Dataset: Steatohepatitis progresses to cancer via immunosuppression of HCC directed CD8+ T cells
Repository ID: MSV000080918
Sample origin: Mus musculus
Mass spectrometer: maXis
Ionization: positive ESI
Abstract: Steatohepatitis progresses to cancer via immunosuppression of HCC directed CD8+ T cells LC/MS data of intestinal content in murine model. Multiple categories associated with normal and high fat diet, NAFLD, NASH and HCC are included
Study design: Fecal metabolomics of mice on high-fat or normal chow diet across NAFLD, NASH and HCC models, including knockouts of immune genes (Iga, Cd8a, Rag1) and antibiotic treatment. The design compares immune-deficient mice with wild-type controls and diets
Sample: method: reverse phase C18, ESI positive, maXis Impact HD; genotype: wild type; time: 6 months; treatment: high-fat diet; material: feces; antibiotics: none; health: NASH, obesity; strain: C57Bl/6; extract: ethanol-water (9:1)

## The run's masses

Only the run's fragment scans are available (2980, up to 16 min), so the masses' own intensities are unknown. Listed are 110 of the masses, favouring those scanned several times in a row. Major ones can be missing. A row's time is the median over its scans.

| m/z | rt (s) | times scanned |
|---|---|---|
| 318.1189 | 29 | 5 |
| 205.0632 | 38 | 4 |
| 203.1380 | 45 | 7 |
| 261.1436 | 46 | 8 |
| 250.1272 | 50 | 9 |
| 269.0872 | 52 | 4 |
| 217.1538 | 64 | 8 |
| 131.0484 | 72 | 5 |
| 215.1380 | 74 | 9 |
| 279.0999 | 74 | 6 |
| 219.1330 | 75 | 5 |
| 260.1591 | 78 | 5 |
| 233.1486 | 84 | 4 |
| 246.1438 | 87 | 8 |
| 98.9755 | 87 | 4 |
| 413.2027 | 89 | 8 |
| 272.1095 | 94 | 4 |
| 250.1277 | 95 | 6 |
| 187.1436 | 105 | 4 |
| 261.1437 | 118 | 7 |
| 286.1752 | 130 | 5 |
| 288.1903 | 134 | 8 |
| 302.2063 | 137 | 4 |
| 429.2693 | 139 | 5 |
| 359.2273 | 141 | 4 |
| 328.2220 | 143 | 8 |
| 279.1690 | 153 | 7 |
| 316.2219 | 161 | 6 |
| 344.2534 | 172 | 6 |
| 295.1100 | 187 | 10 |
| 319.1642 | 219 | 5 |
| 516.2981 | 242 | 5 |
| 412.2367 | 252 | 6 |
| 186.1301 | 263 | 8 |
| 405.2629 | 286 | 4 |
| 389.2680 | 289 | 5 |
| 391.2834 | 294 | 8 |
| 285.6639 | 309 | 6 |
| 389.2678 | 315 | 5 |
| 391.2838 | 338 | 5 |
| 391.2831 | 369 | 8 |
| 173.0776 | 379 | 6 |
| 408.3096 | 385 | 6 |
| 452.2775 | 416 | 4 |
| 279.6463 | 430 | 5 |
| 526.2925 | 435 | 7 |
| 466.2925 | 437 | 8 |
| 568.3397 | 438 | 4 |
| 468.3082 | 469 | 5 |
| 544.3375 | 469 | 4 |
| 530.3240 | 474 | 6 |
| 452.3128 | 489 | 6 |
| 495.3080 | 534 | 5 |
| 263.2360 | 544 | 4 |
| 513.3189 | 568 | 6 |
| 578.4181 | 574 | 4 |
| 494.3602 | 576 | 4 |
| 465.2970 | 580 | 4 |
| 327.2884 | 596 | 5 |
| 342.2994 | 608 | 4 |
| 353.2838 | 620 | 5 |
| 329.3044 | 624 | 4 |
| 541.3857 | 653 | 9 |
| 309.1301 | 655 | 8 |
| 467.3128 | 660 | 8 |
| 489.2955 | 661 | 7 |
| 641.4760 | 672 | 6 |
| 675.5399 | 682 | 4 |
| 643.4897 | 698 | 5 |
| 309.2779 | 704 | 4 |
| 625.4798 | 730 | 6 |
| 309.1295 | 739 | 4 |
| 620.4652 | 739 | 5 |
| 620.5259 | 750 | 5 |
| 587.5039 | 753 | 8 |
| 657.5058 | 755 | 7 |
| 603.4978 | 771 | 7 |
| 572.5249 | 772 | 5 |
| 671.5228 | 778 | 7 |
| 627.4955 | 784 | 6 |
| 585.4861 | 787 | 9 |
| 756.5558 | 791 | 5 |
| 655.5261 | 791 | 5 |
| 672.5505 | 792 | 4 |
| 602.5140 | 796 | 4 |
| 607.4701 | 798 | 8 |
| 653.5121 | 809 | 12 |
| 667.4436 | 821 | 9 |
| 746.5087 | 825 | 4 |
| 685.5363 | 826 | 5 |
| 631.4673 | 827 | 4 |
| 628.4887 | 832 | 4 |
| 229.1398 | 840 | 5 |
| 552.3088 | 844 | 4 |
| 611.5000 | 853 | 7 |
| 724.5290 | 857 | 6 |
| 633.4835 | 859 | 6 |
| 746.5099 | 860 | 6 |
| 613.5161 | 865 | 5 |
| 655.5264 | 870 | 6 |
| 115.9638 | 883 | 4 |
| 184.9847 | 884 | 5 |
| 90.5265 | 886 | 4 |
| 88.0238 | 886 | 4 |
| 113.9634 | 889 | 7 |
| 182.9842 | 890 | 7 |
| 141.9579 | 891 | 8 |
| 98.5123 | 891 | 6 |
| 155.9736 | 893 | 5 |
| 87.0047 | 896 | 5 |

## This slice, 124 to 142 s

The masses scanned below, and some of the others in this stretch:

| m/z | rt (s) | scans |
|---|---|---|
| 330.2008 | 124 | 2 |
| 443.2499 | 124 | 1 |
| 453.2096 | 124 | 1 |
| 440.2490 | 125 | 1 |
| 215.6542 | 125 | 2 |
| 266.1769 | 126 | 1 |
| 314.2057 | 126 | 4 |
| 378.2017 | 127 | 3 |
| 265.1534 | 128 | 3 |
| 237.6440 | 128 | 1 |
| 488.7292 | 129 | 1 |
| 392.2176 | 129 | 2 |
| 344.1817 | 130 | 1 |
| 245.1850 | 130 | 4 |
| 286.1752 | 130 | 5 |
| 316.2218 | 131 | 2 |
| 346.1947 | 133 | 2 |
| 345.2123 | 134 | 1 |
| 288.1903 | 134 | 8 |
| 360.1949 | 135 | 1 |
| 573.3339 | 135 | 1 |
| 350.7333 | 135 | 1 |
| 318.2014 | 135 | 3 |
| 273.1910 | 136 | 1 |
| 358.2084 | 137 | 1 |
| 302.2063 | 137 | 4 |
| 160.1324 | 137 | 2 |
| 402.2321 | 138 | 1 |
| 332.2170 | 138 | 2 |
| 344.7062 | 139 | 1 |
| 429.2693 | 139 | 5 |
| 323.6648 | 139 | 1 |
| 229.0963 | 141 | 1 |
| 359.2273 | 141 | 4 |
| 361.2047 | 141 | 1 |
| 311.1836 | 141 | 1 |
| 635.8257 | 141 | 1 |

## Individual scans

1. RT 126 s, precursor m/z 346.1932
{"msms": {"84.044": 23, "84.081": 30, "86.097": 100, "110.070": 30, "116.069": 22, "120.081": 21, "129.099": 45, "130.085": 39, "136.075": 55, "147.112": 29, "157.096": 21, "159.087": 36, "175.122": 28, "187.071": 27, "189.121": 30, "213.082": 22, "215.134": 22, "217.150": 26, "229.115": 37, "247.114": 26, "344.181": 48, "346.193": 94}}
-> Ion formula probably C15H28N3O6+. This scan alone may not settle the call.
Candidates for C15H27N3O6 [M+H]+, with the chance of each: Val-Asp-Ile, CCC(C)C(NC(=O)C(CC(=O)O)NC(=O)C(N)C(C)C)C(=O)O (0.05); Leu-Asp-Val, CC(C)CC(N)C(=O)NC(CC(=O)O)C(=O)NC(C(=O)O)C(C)C (0.05); Val-Asp-Leu, CC(C)CC(NC(=O)C(CC(=O)O)NC(=O)C(N)C(C)C)C(=O)O (0.04); Ile-Asp-Val, CCC(C)C(N)C(=O)NC(CC(=O)O)C(=O)NC(C(=O)O)C(C)C (0.04); something else (0.82)
Annotated peaks: 84.044: C4H6NO+; 84.081: C5H10N+; 86.097: C5H12N+; 110.070: C5H8N3+; 116.069: C5H10NO2+; 120.081: C8H10N+; 130.085: C6H12NO2+; 136.075: C8H10NO+; 147.112: C6H15N2O2+; 157.096: C7H13N2O2+; 175.122: C11H15N2+; 187.071: C7H11N2O4+; 346.193: C15H28N3O6+ (precursor)

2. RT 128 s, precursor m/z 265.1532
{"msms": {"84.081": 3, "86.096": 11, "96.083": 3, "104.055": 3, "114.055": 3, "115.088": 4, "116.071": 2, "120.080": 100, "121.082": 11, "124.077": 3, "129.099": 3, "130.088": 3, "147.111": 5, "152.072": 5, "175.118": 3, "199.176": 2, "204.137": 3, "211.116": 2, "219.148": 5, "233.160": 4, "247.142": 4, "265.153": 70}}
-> Likely Phenylalanylvaline, CC(C)C(NC(=O)C(N)Cc1ccccc1)C(=O)O or a close isomer (C14H20N2O3, [M+H]+). Likely class: Carboxylic acids and derivatives.
Annotated peaks: 86.096: C5H12N+; 120.080: C8H10N+; 147.111: C6H15N2O2+; 219.148: C13H19N2O+ (loss of CH2O2); 265.153: C14H21N2O3+ (precursor)

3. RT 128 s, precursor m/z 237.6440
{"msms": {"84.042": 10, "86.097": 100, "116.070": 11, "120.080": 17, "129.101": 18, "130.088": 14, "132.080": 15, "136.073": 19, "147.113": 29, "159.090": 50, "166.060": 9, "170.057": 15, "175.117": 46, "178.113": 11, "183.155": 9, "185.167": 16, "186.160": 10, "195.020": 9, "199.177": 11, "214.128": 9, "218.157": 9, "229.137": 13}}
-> No confident formula. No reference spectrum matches.

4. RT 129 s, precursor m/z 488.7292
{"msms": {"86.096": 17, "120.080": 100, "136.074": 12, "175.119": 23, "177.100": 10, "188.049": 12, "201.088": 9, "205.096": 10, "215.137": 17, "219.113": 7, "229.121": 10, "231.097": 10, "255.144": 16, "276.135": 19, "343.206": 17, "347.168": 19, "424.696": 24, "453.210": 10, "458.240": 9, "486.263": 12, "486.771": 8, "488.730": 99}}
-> Fragments with one fitting formula: 120.080 C8H10N+, 86.096 C5H12N+. Commonly read as 120.080 (phenylalanine immonium), 86.096 (leucine or isoleucine immonium), though other structures fit. No confident formula. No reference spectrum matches.

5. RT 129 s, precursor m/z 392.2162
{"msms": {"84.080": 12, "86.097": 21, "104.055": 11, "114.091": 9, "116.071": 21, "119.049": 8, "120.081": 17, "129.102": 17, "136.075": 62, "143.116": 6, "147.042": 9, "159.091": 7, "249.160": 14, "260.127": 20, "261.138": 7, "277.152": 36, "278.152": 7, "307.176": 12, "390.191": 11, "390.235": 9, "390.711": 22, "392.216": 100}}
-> Likely formula C20H29N3O5 ([M+H]+, ion C20H30N3O5+). Likely class: Carboxylic acids and derivatives. This scan alone may not settle the call.
Annotated peaks: 84.080: C5H10N+; 86.097: C5H12N+; 114.091: C6H12NO+; 116.071: C5H10NO2+; 119.049: C8H7O+; 120.081: C8H10N+; 129.102: C6H13N2O+; 136.075: C8H10NO+; 159.091: C10H11N2+; 249.160: C14H21N2O2+; 260.127: C15H18NO3+; 261.138: C18H17N2+; 277.152: C15H21N2O3+; 278.152: C19H20NO+; 392.216: C20H30N3O5+ (precursor)

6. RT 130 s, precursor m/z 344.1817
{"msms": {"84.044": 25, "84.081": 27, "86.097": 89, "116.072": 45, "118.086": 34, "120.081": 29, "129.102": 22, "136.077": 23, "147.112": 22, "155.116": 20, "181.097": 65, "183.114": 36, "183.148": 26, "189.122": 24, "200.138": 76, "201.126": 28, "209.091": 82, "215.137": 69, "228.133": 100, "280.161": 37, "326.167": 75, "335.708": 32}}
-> Ion formula probably C15H26N3O6+. This scan alone may not settle the call.
Annotated peaks: 84.044: C4H6NO+; 84.081: C5H10N+; 86.097: C5H12N+; 116.072: C5H10NO2+; 118.086: C5H12NO2+; 120.081: C8H10N+; 129.102: C6H13N2O+; 136.077: C8H10NO+; 147.112: C6H15N2O2+; 155.116: C8H15N2O+; 181.097: C9H13N2O2+; 183.148: C10H19N2O+; 189.122: C8H17N2O3+; 200.138: C9H18N3O2+; 201.126: C14H17O+; 209.091: C10H13N2O3+; 215.137: C10H19N2O3+; 228.133: C10H18N3O3+

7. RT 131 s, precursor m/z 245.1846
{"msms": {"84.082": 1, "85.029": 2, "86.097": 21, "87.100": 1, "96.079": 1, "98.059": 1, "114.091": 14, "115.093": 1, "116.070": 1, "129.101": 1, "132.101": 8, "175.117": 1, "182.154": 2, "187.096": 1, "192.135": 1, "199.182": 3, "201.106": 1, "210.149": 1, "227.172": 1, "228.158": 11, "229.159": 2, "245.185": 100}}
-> Likely formula C12H24N2O3 ([M+H]+, ion C12H25N2O3+). Likely class: Carboxylic acids and derivatives.
Candidates for C12H24N2O3 [M+H]+, with the chance of each: 2-(6-aminohexanoylamino)-4-methylpentanoic acid, CC(C)CC(NC(=O)CCCCCN)C(=O)O (0.22); 2-(6-aminohexanoylamino)-3-methylpentanoic acid, CCC(C)C(NC(=O)CCCCCN)C(=O)O (0.08); N-(6-aminohexanoyl)-6-aminohexanoic acid, NCCCCCC(=O)NCCCCCC(=O)O (0.07); something else (0.63)
Annotated peaks: 84.082: C5H10N+; 85.029: C4H5O2+; 86.097: C5H12N+; 96.079: C6H10N+; 98.059: C5H8NO+; 114.091: C6H12NO+; 129.101: C6H13N2O+; 132.101: C6H14NO2+; 182.154: C11H20NO+ (loss of CH5NO2); 228.158: C12H22NO3+ (loss of NH3); 245.185: C12H25N2O3+ (precursor)

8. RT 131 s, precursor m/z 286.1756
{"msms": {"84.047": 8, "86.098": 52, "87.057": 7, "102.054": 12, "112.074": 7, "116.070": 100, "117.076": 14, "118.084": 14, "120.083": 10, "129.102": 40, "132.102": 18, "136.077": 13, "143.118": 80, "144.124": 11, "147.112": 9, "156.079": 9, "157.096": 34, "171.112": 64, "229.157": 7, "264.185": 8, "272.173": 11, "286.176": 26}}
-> Likely formula C13H23N3O4 ([M+H]+, ion C13H24N3O4+). Likely class: Carboxylic acids and derivatives.
Candidates for C13H23N3O4 [M+H]+, with the chance of each: Gly-Leu-Pro, CC(C)CC(NC(=O)CN)C(=O)N1CCCC1C(=O)O (0.14); CC(C)CC(N)C(=O)NCC(=O)N1CCCC1C(=O)O (0.12); Gly-Ile-Pro, CCC(C)C(NC(=O)CN)C(=O)N1CCCC1C(=O)O (0.10); Ile-Gly-Pro, CCC(C)C(N)C(=O)NCC(=O)N1CCCC1C(=O)O (0.08); Ala-Val-Pro, CC(N)C(=O)NC(C(=O)N1CCCC1C(=O)O)C(C)C (0.07); something else (0.49)
Annotated peaks: 86.098: C5H12N+; 102.054: C4H8NO2+; 116.070: C5H10NO2+; 129.102: C6H13N2O+; 132.102: C6H14NO2+; 136.077: C8H10NO+; 143.118: C7H15N2O+; 147.112: C6H15N2O2+; 156.079: C11H10N+; 157.096: C7H13N2O2+; 171.112: C8H15N2O2+; 286.176: C13H24N3O4+ (precursor)

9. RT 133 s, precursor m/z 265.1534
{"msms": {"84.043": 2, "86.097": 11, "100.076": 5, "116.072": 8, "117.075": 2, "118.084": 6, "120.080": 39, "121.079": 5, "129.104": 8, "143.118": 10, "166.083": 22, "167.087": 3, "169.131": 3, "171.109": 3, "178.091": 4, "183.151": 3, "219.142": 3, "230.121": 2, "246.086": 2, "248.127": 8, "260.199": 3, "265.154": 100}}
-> Likely formula C14H20N2O3 ([M+H]+, ion C14H21N2O3+). Likely class: Carboxylic acids and derivatives.
Candidates for C14H20N2O3 [M+H]+, with the chance of each: 2-(5-aminopentanoylamino)-3-phenylpropanoic acid, NCCCCC(=O)NC(Cc1ccccc1)C(=O)O (0.38); 2-(4-aminopentanoylamino)-3-phenylpropanoic acid, CC(N)CCC(=O)NC(Cc1ccccc1)C(=O)O (0.07); something else (0.55)
Annotated peaks: 84.043: C4H6NO+; 86.097: C5H12N+; 100.076: C5H10NO+; 120.080: C8H10N+; 143.118: C7H15N2O+; 169.131: C9H17N2O+ (loss of C5H4O2); 248.127: C14H18NO3+ (loss of NH3); 265.154: C14H21N2O3+ (precursor)

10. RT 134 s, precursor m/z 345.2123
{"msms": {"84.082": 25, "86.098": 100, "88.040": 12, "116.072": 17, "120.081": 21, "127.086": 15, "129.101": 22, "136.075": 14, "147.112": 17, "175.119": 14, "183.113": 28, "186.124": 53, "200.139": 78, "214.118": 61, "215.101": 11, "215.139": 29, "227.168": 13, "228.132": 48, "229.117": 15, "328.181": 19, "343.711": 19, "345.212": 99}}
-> Likely formula C15H28N4O5 ([M+H]+, ion C15H29N4O5+).
Candidates for C15H28N4O5 [M+H]+, with the chance of each: Asn-Val-Ile, CCC(C)C(NC(=O)C(NC(=O)C(N)CC(N)=O)C(C)C)C(=O)O (0.07); Asn-Val-Leu, CC(C)CC(NC(=O)C(NC(=O)C(N)CC(N)=O)C(C)C)C(=O)O (0.05); Asn-Ile-Val, CCC(C)C(NC(=O)C(N)CC(N)=O)C(=O)NC(C(=O)O)C(C)C (0.03); something else (0.85)
Annotated peaks: 88.040: C3H6NO2+; 120.081: C8H10N+; 127.086: C6H11N2O+; 129.101: C6H13N2O+; 136.075: C8H10NO+; 147.112: C6H15N2O2+; 175.119: C6H15N4O2+; 183.113: C9H15N2O2+; 186.124: C8H16N3O2+; 200.139: C9H18N3O2+; 214.118: C9H16N3O3+; 215.101: C9H15N2O4+; 215.139: C10H19N2O3+; 228.132: C10H18N3O3+; 229.117: C10H17N2O4+; 345.212: C15H29N4O5+ (precursor)

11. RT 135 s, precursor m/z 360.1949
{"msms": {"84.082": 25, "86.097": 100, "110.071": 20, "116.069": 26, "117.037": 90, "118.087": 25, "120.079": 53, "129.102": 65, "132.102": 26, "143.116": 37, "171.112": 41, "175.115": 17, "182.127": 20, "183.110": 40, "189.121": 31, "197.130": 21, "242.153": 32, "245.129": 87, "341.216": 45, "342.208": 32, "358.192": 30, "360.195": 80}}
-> Fragments with one fitting formula: 118.087 C5H12NO2+, 116.069 C5H10NO2+, 86.097 C5H12N+, 84.082 C5H10N+. Commonly read as 86.097 (leucine or isoleucine immonium), 84.082 (lysine or pipecolate immonium), though other structures fit. No confident formula. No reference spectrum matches.

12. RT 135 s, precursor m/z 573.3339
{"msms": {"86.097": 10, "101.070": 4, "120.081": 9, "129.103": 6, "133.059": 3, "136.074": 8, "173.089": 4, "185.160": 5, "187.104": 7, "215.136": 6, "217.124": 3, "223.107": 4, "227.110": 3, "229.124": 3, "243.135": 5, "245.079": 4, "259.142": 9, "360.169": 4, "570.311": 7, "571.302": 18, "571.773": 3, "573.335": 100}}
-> Fragments with one fitting formula: 129.103 C6H13N2O+, 120.081 C8H10N+, 101.070 C4H9N2O+, 86.097 C5H12N+. Commonly read as 120.081 (phenylalanine immonium), 86.097 (leucine or isoleucine immonium), though other structures fit. No confident formula. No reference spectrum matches.

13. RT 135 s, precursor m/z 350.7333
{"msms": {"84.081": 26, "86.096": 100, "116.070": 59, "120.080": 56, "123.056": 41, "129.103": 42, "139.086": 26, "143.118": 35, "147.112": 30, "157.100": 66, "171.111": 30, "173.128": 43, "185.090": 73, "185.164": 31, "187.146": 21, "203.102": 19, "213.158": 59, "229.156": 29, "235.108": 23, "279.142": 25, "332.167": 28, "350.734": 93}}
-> Fragments with one fitting formula: 129.103 C6H13N2O+, 116.070 C5H10NO2+, 86.096 C5H12N+, 84.081 C5H10N+. Commonly read as 86.096 (leucine or isoleucine immonium), 84.081 (lysine or pipecolate immonium), though other structures fit. No confident formula. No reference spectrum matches.

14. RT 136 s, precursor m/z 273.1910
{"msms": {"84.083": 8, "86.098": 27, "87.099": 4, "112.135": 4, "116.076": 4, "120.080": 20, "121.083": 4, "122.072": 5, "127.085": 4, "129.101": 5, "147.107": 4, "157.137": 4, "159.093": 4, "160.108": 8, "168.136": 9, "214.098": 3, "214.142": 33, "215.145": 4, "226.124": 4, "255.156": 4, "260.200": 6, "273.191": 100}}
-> Likely formula C12H24N4O3 ([M+H]+, ion C12H25N4O3+). Likely class: Carboxylic acids and derivatives. This scan alone may not settle the call.
Candidates for C12H24N4O3 [M+H]+, with the chance of each: CCC(C)C(NC(=O)CCCCNC(=N)N)C(=O)O (in silico) (0.11); CC(C)CC(NC(=O)CCCCNC(=N)N)C(=O)O (in silico) (0.07); something else (0.82)
Annotated peaks: 86.098: C5H12N+; 120.080: C8H10N+; 122.072: C6H8N3+; 129.101: C6H13N2O+; 160.108: C6H14N3O2+; 214.142: C11H20NO3+ (loss of CH5N3); 273.191: C12H25N4O3+ (precursor)

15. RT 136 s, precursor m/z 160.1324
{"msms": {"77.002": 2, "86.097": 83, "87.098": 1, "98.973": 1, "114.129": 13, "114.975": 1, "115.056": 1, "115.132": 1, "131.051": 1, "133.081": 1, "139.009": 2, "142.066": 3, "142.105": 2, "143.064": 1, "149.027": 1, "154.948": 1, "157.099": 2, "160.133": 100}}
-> The ion is C8H18NO2+. This scan alone may not settle the call.
Annotated peaks: 86.097: C5H12N+ (loss of C3H6O2); 114.129: C7H16N+ (loss of CH2O2); 160.133: C8H18NO2+ (precursor)

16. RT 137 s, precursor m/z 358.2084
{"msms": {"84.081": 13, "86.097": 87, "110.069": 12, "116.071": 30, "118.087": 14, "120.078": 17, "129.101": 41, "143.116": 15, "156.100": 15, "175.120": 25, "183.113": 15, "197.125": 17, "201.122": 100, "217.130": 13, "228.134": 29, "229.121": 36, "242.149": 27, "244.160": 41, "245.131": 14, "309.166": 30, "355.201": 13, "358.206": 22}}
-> Fragments with one fitting formula: 118.087 C5H12NO2+, 116.071 C5H10NO2+, 86.097 C5H12N+, 84.081 C5H10N+. Commonly read as 86.097 (leucine or isoleucine immonium), though other structures fit. No confident formula. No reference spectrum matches.

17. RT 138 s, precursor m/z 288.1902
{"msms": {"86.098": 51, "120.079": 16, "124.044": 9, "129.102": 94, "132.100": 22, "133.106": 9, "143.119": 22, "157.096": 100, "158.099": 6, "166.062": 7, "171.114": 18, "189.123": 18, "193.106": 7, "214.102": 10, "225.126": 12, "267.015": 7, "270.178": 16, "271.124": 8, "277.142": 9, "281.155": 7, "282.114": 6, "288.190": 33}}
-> Likely formula C13H25N3O4 ([M+H]+, ion C13H26N3O4+). This scan alone may not settle the call.
Candidates for C13H25N3O4 [M+H]+, with the chance of each: Gly-Ile-Val, CCC(C)C(NC(=O)CN)C(=O)NC(C(=O)O)C(C)C (0.12); Val-Gly-Ile, CCC(C)C(NC(=O)CNC(=O)C(N)C(C)C)C(=O)O (0.07); Gly-Val-Ile, CCC(C)C(NC(=O)C(NC(=O)CN)C(C)C)C(=O)O (0.04); Ile-Gly-Val, CCC(C)C(N)C(=O)NCC(=O)NC(C(=O)O)C(C)C (0.03); Val-Gly-Leu, CC(C)CC(NC(=O)CNC(=O)C(N)C(C)C)C(=O)O (0.03); something else (0.71)
Annotated peaks: 120.079: C8H10N+; 129.102: C6H13N2O+; 143.119: C7H15N2O+; 157.096: C7H13N2O2+; 171.114: C8H15N2O2+; 189.123: C8H17N2O3+ (loss of C5H9NO); 288.190: C13H26N3O4+ (precursor)

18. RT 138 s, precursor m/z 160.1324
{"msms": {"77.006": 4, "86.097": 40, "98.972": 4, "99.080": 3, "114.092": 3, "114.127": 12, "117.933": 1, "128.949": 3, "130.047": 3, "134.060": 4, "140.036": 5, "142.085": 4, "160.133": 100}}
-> Ion formula probably C8H18NO2+.
Annotated peaks: 86.097: C5H12N+ (loss of C3H6O2); 99.080: C6H11O+ (loss of C2H7NO); 114.092: C6H12NO+ (loss of C2H6O); 114.127: C7H16N+ (loss of CH2O2); 160.133: C8H18NO2+ (precursor)

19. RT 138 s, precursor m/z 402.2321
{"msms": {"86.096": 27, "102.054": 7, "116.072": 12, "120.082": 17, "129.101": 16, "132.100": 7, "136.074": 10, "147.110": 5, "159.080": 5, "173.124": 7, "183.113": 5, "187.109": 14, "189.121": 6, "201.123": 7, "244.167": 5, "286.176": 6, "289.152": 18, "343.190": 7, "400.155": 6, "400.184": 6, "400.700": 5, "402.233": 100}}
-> Fragments with one fitting formula: 102.054 C4H8NO2+, 86.096 C5H12N+. Commonly read as 86.096 (leucine or isoleucine immonium), though other structures fit. No confident formula. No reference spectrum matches.

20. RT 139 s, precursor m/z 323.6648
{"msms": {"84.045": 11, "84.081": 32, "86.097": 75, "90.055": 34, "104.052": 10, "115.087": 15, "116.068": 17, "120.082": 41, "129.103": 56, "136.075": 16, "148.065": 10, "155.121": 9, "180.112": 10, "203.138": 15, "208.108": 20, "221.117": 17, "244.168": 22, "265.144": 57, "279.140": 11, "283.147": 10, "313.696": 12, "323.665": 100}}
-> Fragments with one fitting formula: 115.087 C5H11N2O+, 90.055 C3H8NO2+, 86.097 C5H12N+, 84.081 C5H10N+, 84.045 C4H6NO+. Commonly read as 86.097 (leucine or isoleucine immonium), 84.081 (lysine or pipecolate immonium), though other structures fit. No confident formula. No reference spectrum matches.

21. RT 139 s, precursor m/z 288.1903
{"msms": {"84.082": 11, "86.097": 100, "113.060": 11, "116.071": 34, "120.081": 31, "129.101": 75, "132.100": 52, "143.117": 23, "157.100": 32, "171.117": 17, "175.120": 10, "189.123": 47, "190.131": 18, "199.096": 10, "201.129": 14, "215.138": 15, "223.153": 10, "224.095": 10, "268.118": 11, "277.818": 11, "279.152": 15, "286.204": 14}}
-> Fragments with one fitting formula: 116.071 C5H10NO2+, 86.097 C5H12N+, 84.082 C5H10N+. Commonly read as 86.097 (leucine or isoleucine immonium), though other structures fit. Candidate ion formulas, none certain: C13H26N3O4+, score 0.28. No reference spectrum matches.

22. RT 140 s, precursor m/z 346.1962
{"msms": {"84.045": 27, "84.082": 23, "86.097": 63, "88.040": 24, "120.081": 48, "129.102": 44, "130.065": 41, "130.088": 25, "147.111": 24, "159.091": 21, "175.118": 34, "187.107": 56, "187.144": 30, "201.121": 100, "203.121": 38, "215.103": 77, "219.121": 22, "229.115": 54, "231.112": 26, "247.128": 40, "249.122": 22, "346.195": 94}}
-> Ion formula probably C15H28N3O6+.
Candidates for C15H27N3O6 [M+H]+, with the chance of each: Leu-Asp-Val, CC(C)CC(N)C(=O)NC(CC(=O)O)C(=O)NC(C(=O)O)C(C)C (0.20); Val-Asp-Ile, CCC(C)C(NC(=O)C(CC(=O)O)NC(=O)C(N)C(C)C)C(=O)O (0.05); Ile-Asp-Val, CCC(C)C(N)C(=O)NC(CC(=O)O)C(=O)NC(C(=O)O)C(C)C (0.04); Asp-Leu-Val, CC(C)CC(NC(=O)C(N)CC(=O)O)C(=O)NC(C(=O)O)C(C)C (0.03); something else (0.68)
Annotated peaks: 84.045: C4H6NO+; 84.082: C5H10N+; 86.097: C5H12N+; 88.040: C3H6NO2+; 120.081: C8H10N+; 129.102: C6H13N2O+; 130.065: C9H8N+; 159.091: C10H11N2+; 187.107: C8H15N2O3+; 187.144: C9H19N2O2+; 215.103: C9H15N2O4+; 219.121: C10H19O5+; 231.112: C13H15N2O2+; 247.128: C10H19N2O5+ (loss of C5H9NO); 249.122: C13H17N2O3+; 346.195: C15H28N3O6+ (precursor)

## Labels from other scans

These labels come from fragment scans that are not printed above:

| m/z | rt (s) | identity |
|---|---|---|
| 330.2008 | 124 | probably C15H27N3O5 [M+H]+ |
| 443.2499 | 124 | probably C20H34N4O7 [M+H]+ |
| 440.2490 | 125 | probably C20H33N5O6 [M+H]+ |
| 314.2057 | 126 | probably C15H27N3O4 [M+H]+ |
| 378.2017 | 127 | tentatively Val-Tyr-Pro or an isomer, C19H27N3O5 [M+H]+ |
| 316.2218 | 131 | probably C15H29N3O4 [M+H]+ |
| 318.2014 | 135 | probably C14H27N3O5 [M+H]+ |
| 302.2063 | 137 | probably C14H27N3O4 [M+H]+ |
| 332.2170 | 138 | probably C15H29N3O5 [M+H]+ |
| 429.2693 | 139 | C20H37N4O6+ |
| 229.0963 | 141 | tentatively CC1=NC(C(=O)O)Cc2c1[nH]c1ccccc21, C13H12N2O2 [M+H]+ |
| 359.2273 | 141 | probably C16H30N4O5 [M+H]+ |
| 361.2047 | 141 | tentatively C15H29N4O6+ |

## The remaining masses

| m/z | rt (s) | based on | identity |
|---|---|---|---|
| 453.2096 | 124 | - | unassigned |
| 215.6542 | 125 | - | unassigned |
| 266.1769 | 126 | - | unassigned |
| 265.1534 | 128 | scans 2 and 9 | likely Phenylalanylvaline or an isomer, C14H20N2O3 [M+H]+ |
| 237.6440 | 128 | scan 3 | unassigned |
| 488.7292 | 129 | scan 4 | unassigned |
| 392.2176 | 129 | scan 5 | probably C20H29N3O5 [M+H]+ |
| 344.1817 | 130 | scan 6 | tentatively C15H26N3O6+ |
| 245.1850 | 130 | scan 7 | probably C12H24N2O3 [M+H]+ |
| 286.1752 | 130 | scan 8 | probably C13H23N3O4 [M+H]+ |
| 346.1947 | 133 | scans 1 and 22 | tentatively C15H28N3O6+ |
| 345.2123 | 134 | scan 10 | probably C15H28N4O5 [M+H]+ |
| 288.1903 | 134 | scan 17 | probably C13H25N3O4 [M+H]+ |
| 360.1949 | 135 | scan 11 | unassigned |
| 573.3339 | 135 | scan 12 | unassigned |
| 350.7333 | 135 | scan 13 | unassigned |
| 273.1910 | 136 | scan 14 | probably C12H24N4O3 [M+H]+ |
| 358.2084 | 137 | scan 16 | unassigned |
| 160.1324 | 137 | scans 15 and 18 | probably C8H18NO2+ |
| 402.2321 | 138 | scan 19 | unassigned |
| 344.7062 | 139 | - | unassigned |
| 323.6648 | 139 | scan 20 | unassigned |
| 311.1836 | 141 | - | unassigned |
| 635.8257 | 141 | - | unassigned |